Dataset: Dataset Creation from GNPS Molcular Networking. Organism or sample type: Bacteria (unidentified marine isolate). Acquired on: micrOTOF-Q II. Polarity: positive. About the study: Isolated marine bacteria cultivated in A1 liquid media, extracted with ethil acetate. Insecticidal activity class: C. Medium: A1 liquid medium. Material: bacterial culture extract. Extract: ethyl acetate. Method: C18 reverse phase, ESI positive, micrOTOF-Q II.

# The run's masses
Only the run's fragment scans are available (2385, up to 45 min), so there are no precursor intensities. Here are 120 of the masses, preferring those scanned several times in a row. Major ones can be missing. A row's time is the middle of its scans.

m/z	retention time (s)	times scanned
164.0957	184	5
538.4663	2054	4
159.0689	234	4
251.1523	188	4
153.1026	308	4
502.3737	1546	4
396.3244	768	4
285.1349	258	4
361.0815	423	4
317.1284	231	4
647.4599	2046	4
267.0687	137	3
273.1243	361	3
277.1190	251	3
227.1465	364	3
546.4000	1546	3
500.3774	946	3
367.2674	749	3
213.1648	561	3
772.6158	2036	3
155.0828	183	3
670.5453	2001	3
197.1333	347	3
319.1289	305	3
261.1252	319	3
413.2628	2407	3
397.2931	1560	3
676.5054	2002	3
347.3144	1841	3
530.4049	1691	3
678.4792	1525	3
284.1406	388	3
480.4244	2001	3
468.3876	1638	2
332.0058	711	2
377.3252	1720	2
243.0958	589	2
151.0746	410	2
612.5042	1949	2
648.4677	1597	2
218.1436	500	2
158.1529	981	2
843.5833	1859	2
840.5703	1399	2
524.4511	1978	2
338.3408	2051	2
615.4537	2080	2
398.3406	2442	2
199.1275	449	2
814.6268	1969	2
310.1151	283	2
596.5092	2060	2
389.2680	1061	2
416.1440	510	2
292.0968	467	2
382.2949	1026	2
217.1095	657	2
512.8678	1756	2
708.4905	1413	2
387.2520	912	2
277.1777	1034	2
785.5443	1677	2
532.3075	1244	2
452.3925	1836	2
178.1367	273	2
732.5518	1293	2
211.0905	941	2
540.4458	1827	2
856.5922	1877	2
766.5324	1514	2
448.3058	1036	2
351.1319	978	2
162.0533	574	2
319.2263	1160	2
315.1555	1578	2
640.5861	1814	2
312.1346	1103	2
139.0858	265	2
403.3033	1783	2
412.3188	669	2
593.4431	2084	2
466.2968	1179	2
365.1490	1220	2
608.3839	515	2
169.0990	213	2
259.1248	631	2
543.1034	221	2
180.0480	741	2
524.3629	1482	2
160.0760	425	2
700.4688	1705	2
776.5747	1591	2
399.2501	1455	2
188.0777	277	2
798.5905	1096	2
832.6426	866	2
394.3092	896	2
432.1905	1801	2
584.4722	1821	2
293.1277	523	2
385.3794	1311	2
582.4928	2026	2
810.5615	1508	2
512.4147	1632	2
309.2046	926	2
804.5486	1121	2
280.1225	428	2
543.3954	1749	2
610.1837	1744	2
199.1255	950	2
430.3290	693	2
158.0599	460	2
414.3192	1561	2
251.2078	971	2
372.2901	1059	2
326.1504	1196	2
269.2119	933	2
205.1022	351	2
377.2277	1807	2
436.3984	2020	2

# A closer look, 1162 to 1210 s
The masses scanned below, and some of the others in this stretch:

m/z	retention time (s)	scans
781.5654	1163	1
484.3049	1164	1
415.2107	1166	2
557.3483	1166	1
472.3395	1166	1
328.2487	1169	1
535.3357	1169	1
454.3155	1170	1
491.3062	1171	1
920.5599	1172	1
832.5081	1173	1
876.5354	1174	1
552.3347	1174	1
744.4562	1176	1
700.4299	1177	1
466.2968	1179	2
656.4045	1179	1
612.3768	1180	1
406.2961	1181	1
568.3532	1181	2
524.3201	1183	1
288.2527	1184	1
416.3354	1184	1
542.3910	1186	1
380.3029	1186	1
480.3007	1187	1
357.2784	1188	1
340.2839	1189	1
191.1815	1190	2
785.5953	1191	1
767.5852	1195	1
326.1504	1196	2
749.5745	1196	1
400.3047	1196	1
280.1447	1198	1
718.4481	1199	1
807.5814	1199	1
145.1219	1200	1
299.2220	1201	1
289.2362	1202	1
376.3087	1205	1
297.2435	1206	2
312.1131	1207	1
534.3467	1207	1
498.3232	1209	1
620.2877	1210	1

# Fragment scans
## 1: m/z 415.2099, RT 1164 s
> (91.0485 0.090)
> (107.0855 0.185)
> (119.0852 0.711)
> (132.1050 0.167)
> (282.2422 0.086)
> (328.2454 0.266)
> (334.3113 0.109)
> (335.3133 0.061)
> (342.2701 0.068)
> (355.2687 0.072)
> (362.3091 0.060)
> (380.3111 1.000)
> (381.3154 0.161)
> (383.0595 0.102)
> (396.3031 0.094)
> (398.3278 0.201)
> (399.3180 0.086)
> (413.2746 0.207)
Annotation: Tentative composition C24H31O6+. This scan alone may not settle the call. Some main peaks are unassigned, so the spectrum may be mixed.

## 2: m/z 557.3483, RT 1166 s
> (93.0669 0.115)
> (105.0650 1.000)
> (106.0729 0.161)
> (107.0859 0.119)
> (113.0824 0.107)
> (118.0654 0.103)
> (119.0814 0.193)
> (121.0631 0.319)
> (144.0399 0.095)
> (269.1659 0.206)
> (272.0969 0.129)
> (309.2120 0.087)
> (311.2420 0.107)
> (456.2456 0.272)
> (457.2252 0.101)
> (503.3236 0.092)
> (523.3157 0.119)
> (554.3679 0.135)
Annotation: By mass alone: 118.0654 C8H8N+, 107.0859 C8H11+, 105.0650 C3H9N2O2+.

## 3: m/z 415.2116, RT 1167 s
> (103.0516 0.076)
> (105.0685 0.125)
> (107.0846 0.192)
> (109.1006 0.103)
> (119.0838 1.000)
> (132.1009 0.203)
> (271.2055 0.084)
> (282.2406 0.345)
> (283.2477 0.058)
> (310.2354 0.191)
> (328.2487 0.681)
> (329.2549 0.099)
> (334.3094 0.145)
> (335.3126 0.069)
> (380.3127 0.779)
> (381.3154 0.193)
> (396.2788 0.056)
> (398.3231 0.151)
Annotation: Tentative composition C24H31O6+. Some main peaks are unassigned, so the spectrum may be mixed.

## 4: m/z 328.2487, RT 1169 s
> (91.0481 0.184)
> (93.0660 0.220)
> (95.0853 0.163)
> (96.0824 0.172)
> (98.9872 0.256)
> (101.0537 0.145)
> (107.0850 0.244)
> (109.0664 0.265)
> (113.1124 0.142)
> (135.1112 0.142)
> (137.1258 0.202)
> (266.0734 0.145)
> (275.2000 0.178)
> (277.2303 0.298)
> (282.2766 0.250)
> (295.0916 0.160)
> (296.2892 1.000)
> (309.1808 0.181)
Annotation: Tentative composition C18H34NO4+. Some main peaks are unassigned, so the spectrum may be mixed.

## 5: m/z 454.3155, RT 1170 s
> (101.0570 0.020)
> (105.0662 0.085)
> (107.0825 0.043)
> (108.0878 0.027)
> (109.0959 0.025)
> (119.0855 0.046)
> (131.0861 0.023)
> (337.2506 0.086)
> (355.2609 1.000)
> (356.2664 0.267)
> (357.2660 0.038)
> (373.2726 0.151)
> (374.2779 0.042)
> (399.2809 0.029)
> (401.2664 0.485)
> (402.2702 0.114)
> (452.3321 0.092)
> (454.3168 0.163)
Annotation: Likely formula C25H40O6 ([M+NH4]+, ion C25H44NO6+). Estimated probability 0.96. Class: Steroids and steroid derivatives.
Assigned peaks:
m/z 119.0855 C9H11+
m/z 337.2506 C24H33O+
m/z 355.2609 C24H35O2+
m/z 373.2726 C24H37O3+
m/z 401.2664 C25H37O4+
m/z 454.3168 C25H44NO6+ (precursor)
Chance of each structure for C25H40O6 [M+NH4]+:
CC(CCC(=O)O)C1CCC2C3C(O)CC4CC(OC=O)CCC4(C)C3CC(O)C12C (in silico) (8%)
CC(CC(C(=O)O)C(=O)O)C1CCC2C3CCC4CC(O)CCC4(C)C3CC(O)C12C (6%)
other (86%)

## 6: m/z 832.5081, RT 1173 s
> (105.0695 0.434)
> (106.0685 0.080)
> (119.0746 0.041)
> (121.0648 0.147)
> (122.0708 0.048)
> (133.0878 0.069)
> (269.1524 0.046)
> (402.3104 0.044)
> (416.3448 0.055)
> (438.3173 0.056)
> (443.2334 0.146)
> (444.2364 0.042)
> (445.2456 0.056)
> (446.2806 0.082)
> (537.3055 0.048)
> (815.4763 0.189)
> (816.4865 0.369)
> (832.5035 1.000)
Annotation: Mass differences fit NH3 to 815.4763. By mass alone: 121.0648 C8H9O+, 105.0695 C8H9+.

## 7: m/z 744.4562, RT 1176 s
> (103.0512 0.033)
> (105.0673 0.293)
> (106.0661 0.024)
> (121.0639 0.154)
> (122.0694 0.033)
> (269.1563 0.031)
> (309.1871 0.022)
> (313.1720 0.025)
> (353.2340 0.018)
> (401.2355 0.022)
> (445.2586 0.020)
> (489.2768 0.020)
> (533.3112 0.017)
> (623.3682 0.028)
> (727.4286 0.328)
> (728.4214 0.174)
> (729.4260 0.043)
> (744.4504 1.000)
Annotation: Mass differences fit NH3 to 727.4286.

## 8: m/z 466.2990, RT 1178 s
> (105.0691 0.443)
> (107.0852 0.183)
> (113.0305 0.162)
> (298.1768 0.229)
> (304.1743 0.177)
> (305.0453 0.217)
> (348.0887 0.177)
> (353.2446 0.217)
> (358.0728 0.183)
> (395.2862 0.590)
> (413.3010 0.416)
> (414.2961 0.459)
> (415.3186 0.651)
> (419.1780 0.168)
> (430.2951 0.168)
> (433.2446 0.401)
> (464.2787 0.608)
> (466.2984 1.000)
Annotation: By mass alone: 107.0852 C8H11+, 105.0691 C8H9+.

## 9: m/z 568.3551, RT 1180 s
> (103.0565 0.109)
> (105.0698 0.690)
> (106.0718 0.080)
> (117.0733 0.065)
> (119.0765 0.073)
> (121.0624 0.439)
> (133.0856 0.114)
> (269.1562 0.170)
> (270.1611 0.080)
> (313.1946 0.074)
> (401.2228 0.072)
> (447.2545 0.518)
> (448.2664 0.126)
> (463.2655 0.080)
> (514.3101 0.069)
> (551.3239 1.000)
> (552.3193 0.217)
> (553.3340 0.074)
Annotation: Mass differences fit NH3 to 551.3239. By mass alone: 105.0698 C8H9+.

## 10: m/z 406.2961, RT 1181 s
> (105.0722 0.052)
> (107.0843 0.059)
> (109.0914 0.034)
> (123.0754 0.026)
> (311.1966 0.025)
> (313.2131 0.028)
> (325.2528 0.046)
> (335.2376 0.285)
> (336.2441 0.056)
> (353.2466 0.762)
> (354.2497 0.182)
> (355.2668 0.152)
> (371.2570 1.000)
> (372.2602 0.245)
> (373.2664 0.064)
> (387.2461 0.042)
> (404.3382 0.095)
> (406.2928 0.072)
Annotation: [M+NH4]+ of C24H36O4; best candidate, uncertain: 3,12-Diketocholanic acid, CC(CCC(=O)O)C1CCC2C3CCC4CC(=O)CCC4(C)C3CC(=O)C12C. Estimated probability 0.55.
Assigned peaks:
m/z 107.0843 C8H11+
m/z 325.2528 C23H33O+
m/z 335.2376 C24H31O+
m/z 353.2466 C24H33O2+
m/z 371.2570 C24H35O3+
m/z 406.2928 C24H40NO4+ (precursor)
Chance of each structure for C24H36O4 [M+NH4]+:
3,12-Diketocholanic acid, CC(CCC(=O)O)C1CCC2C3CCC4CC(=O)CCC4(C)C3CC(=O)C12C (55%)
3beta-Hydroxy-19-oxochol-5-en-24-oic Acid, CC(CCC(=O)O)C1CCC2C3CC=C4CC(O)CCC4(C=O)C3CCC12C (4%)
CC(CCC(=O)O)C1CC(=O)C2=C3CCC4CC(O)CCC4(C)C3CCC21C (4%)
other (37%)

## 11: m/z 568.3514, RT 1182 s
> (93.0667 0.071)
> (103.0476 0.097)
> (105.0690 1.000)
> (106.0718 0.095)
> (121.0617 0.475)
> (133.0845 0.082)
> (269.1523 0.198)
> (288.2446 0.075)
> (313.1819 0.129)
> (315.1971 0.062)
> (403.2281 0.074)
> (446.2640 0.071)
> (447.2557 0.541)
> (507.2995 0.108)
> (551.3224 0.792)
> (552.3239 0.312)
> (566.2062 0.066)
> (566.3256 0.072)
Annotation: Mass differences fit NH3 to 551.3224. By mass alone: 105.0690 C8H9+.

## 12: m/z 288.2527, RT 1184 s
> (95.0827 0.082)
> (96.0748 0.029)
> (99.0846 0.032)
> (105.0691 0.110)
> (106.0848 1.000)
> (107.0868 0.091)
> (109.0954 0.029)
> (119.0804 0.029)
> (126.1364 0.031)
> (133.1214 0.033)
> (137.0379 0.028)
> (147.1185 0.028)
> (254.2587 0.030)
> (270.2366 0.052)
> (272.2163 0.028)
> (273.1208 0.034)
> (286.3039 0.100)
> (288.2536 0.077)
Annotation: Likely formula C16H33NO3 ([M+H]+, ion C16H34NO3+). Estimated probability 1.00.
Assigned peaks:
m/z 105.0691 C8H9+
m/z 106.0848 C4H12NO2+
m/z 288.2536 C16H34NO3+ (precursor)
Chance of each structure for C16H33NO3 [M+H]+:
Lauryl diethanolamide, CCCCCCCCCCCC(=O)N(CCO)CCO (34%)
N-[2-(2-hydroxyethoxy)ethyl]dodecanamide, CCCCCCCCCCCC(=O)NCCOCCO (9%)
other (57%)

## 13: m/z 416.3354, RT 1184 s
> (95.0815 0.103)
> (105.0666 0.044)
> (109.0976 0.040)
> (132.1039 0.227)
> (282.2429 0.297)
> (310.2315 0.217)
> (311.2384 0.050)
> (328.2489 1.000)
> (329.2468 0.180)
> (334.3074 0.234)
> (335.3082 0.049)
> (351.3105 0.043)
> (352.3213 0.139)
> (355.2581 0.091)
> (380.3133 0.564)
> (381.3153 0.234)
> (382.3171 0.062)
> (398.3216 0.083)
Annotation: Tentative composition C23H46NO5+. Estimated probability 0.60.
Assigned peaks:
m/z 282.2429 C17H32NO2+
m/z 328.2489 C18H34NO4+
m/z 334.3074 C22H40NO+
m/z 352.3213 C22H42NO2+
m/z 380.3133 C23H42NO3+
m/z 398.3216 C23H44NO4+

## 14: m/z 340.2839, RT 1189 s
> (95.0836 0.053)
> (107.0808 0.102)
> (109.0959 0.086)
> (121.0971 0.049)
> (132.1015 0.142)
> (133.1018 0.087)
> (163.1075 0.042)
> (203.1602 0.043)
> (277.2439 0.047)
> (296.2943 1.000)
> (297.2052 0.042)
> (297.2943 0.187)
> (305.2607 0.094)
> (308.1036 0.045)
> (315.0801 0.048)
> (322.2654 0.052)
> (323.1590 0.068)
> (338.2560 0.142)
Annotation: Ion formula C20H38NO3+; adduct and structure open. Estimated probability 0.98.
Assigned peaks:
m/z 132.1015 C6H14NO2+
m/z 296.2943 C19H38NO+

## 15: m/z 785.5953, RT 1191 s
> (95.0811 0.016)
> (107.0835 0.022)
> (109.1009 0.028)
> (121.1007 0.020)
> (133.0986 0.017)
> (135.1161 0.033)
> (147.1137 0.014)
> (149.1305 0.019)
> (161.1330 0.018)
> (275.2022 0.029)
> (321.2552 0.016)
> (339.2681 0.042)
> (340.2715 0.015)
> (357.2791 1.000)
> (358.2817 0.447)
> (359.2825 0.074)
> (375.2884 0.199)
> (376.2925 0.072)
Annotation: Ion formula C48H81O8+; adduct and structure open. Estimated probability 1.00.
Assigned peaks:
m/z 339.2681 C24H35O+
m/z 357.2791 C24H37O2+
m/z 375.2884 C24H39O3+

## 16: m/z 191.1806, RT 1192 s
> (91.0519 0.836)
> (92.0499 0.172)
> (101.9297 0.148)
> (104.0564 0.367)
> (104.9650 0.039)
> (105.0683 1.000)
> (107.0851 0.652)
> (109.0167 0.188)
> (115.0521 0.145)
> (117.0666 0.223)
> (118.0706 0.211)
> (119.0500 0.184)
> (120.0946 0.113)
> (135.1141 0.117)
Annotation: By mass alone: 107.0851 C8H11+.

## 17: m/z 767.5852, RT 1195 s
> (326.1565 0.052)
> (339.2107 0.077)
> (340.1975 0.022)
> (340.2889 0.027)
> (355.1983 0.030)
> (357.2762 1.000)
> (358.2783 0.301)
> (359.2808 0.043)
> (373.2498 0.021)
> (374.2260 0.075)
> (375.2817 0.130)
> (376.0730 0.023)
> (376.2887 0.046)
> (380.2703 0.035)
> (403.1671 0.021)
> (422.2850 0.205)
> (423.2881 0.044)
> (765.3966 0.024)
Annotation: Likely formula C48H78O7 ([M+H]+, ion C48H79O7+). Estimated probability 0.75.
Assigned peaks:
m/z 339.2107 C26H27+
m/z 357.2762 C24H37O2+

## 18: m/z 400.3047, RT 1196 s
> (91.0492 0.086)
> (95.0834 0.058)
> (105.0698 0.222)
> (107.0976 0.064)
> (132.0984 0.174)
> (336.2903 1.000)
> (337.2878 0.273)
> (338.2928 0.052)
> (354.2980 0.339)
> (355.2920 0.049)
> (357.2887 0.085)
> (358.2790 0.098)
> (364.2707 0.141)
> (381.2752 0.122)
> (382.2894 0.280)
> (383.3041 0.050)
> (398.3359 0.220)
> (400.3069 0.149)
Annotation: Tentative composition C22H42NO5+. Estimated probability 0.88.
Assigned peaks:
m/z 105.0698 C8H9+
m/z 336.2903 C21H38NO2+
m/z 354.2980 C21H40NO3+
m/z 400.3069 C22H42NO5+ (precursor)

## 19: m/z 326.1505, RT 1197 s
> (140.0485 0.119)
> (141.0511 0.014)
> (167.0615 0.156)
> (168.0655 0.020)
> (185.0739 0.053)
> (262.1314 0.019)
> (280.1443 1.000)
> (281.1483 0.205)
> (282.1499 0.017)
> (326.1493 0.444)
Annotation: Likely formula C18H19N3O3 ([M+H]+, ion C18H20N3O3+). Estimated probability 1.00.
Assigned peaks:
m/z 140.0485 C10H6N+
m/z 280.1443 C17H18N3O+
m/z 326.1493 C18H20N3O3+ (precursor)
Chance of each structure for C18H19N3O3 [M+H]+:
CC(C)CC(NC(=O)c1cc2c(cn1)[nH]c1ccccc12)C(=O)O (9%)
CCC(C)C(NC(=O)c1cc2c(cn1)[nH]c1ccccc12)C(=O)O (5%)
other (86%)

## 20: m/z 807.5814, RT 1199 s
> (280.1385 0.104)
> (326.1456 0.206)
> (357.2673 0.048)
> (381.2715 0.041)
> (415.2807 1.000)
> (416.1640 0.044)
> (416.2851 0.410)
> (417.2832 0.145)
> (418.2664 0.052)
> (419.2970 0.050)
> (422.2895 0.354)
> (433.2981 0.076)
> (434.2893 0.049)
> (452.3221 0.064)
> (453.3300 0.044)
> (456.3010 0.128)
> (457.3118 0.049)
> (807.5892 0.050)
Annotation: Tentative composition C48H80NaO8+. This scan alone may not settle the call. Estimated probability 0.84.
Assigned peaks:
m/z 326.1456 C18H23NaO4+•
m/z 419.2970 C22H43O7+
m/z 453.3300 C28H46NaO3+
Chance of each structure for C24H40O4 [2M+Na]+:
ChenoDeoxyCholic acid, CC(CCC(=O)O)C1CCC2C3C(O)CC4CC(O)CCC4(C)C3CCC12C (14%)
Hyodeoxycholic acid, CC(CCC(=O)O)C1CCC2C3CC(O)C4CC(O)CCC4(C)C3CCC12C (6%)
CC(CCC(=O)O)C1CCC2C3CCC4CC(O)CCC4(C)C3C(O)CC12C (4%)
1beta,3alpha-Dihydroxy-5beta-cholan-24-oic Acid, CC(CCC(=O)O)C1CCC2C3CCC4CC(O)CC(O)C4(C)C3CCC12C (3%)
other (73%)

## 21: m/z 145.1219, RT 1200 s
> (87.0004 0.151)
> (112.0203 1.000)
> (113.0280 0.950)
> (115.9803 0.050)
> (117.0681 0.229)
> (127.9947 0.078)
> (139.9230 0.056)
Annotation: Tentative composition C8H17O2+. Some main peaks are unassigned, so the spectrum may be mixed.

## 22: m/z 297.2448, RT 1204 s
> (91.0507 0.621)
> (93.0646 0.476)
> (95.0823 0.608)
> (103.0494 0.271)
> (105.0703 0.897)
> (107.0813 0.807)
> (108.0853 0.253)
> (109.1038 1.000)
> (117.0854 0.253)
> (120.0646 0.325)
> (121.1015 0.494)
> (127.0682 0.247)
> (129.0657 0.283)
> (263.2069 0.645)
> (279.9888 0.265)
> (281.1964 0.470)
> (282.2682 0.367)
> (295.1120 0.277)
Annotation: Tentative composition C18H33O3+. This scan alone may not settle the call. Some main peaks are unassigned, so the spectrum may be mixed.

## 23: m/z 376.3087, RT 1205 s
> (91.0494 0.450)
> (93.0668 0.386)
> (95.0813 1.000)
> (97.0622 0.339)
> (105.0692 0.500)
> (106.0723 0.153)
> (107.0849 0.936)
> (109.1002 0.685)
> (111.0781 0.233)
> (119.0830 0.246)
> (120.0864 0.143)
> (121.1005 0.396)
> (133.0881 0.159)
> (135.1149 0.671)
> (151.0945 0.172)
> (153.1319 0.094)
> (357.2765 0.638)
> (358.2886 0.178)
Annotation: By mass alone: 121.1005 C9H13+, 109.1002 C8H13+, 107.0849 C8H11+, 105.0692 C8H9+.

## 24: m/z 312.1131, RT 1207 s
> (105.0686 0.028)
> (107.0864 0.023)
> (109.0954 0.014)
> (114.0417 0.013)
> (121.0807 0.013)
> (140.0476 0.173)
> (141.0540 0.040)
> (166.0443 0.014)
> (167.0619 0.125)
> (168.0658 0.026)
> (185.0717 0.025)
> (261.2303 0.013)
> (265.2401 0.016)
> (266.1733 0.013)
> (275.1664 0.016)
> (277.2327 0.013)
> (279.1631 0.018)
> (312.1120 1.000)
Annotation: Tentative composition C20H14N3O+.

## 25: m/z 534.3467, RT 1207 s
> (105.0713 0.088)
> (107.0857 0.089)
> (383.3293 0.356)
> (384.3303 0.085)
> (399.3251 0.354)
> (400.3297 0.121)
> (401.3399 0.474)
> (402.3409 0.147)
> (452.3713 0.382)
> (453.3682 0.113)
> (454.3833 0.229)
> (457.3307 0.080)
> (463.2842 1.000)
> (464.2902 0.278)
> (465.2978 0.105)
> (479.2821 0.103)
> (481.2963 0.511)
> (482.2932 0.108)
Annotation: Ion formula C27H52NO7S+; adduct and structure open. Estimated probability 0.99.
Assigned peaks:
m/z 107.0857 C8H11+
m/z 399.3251 C24H47O2S+
m/z 401.3399 C24H49O2S+
m/z 452.3713 C27H50NO4+
m/z 457.3307 C26H49O4S+
m/z 463.2842 C27H43O4S+
m/z 481.2963 C27H45O5S+
m/z 482.2932 C26H44NO5S+

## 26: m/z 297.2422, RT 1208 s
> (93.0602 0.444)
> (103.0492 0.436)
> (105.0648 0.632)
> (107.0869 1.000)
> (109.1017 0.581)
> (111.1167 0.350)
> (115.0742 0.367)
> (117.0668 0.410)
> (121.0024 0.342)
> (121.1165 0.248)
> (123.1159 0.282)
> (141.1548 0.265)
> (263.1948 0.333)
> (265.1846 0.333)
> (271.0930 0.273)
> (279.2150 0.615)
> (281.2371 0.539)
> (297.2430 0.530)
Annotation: Tentative composition C18H33O3+. Some main peaks are unassigned, so the spectrum may be mixed.

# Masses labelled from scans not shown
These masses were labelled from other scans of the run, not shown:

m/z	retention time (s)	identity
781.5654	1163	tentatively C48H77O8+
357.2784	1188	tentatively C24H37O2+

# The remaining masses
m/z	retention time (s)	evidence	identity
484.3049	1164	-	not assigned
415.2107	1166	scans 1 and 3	tentatively C24H31O6+ (the spectrum may be mixed)
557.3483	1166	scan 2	not assigned
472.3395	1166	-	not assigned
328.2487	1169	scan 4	tentatively C18H34NO4+ (the spectrum may be mixed)
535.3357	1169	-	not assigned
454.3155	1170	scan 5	probably C25H40O6 [M+NH4]+
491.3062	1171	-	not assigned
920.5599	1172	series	probably an ethoxylated polymer, one of a series with steps of C2H4O
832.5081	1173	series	probably an ethoxylated polymer, one of a series with steps of C2H4O
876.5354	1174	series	probably an ethoxylated polymer, one of a series with steps of C2H4O
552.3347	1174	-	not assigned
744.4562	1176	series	probably an ethoxylated polymer, one of a series with steps of C2H4O
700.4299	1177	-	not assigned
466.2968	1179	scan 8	not assigned
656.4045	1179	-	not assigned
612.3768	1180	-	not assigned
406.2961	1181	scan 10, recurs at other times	tentatively 3,12-Diketocholanic acid, C24H36O4 [M+NH4]+ (perhaps background, or a peak's tail)
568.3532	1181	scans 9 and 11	not assigned
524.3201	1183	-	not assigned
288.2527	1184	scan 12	probably C16H33NO3 [M+H]+
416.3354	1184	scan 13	tentatively C23H46NO5+
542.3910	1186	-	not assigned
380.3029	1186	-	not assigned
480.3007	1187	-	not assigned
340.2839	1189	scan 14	C20H38NO3+
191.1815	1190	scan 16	not assigned
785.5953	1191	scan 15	C48H81O8+
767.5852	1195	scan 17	probably C48H78O7 [M+H]+
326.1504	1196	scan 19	probably C18H19N3O3 [M+H]+
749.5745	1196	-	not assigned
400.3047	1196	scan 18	tentatively C22H42NO5+
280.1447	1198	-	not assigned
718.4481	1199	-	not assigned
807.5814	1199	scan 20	tentatively C48H80NaO8+
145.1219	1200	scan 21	tentatively C8H17O2+ (the spectrum may be mixed)
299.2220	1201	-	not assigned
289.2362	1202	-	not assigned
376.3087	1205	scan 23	not assigned
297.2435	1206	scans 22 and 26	tentatively C18H33O3+ (the spectrum may be mixed)
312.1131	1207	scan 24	tentatively C20H14N3O+
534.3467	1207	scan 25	C27H52NO7S+
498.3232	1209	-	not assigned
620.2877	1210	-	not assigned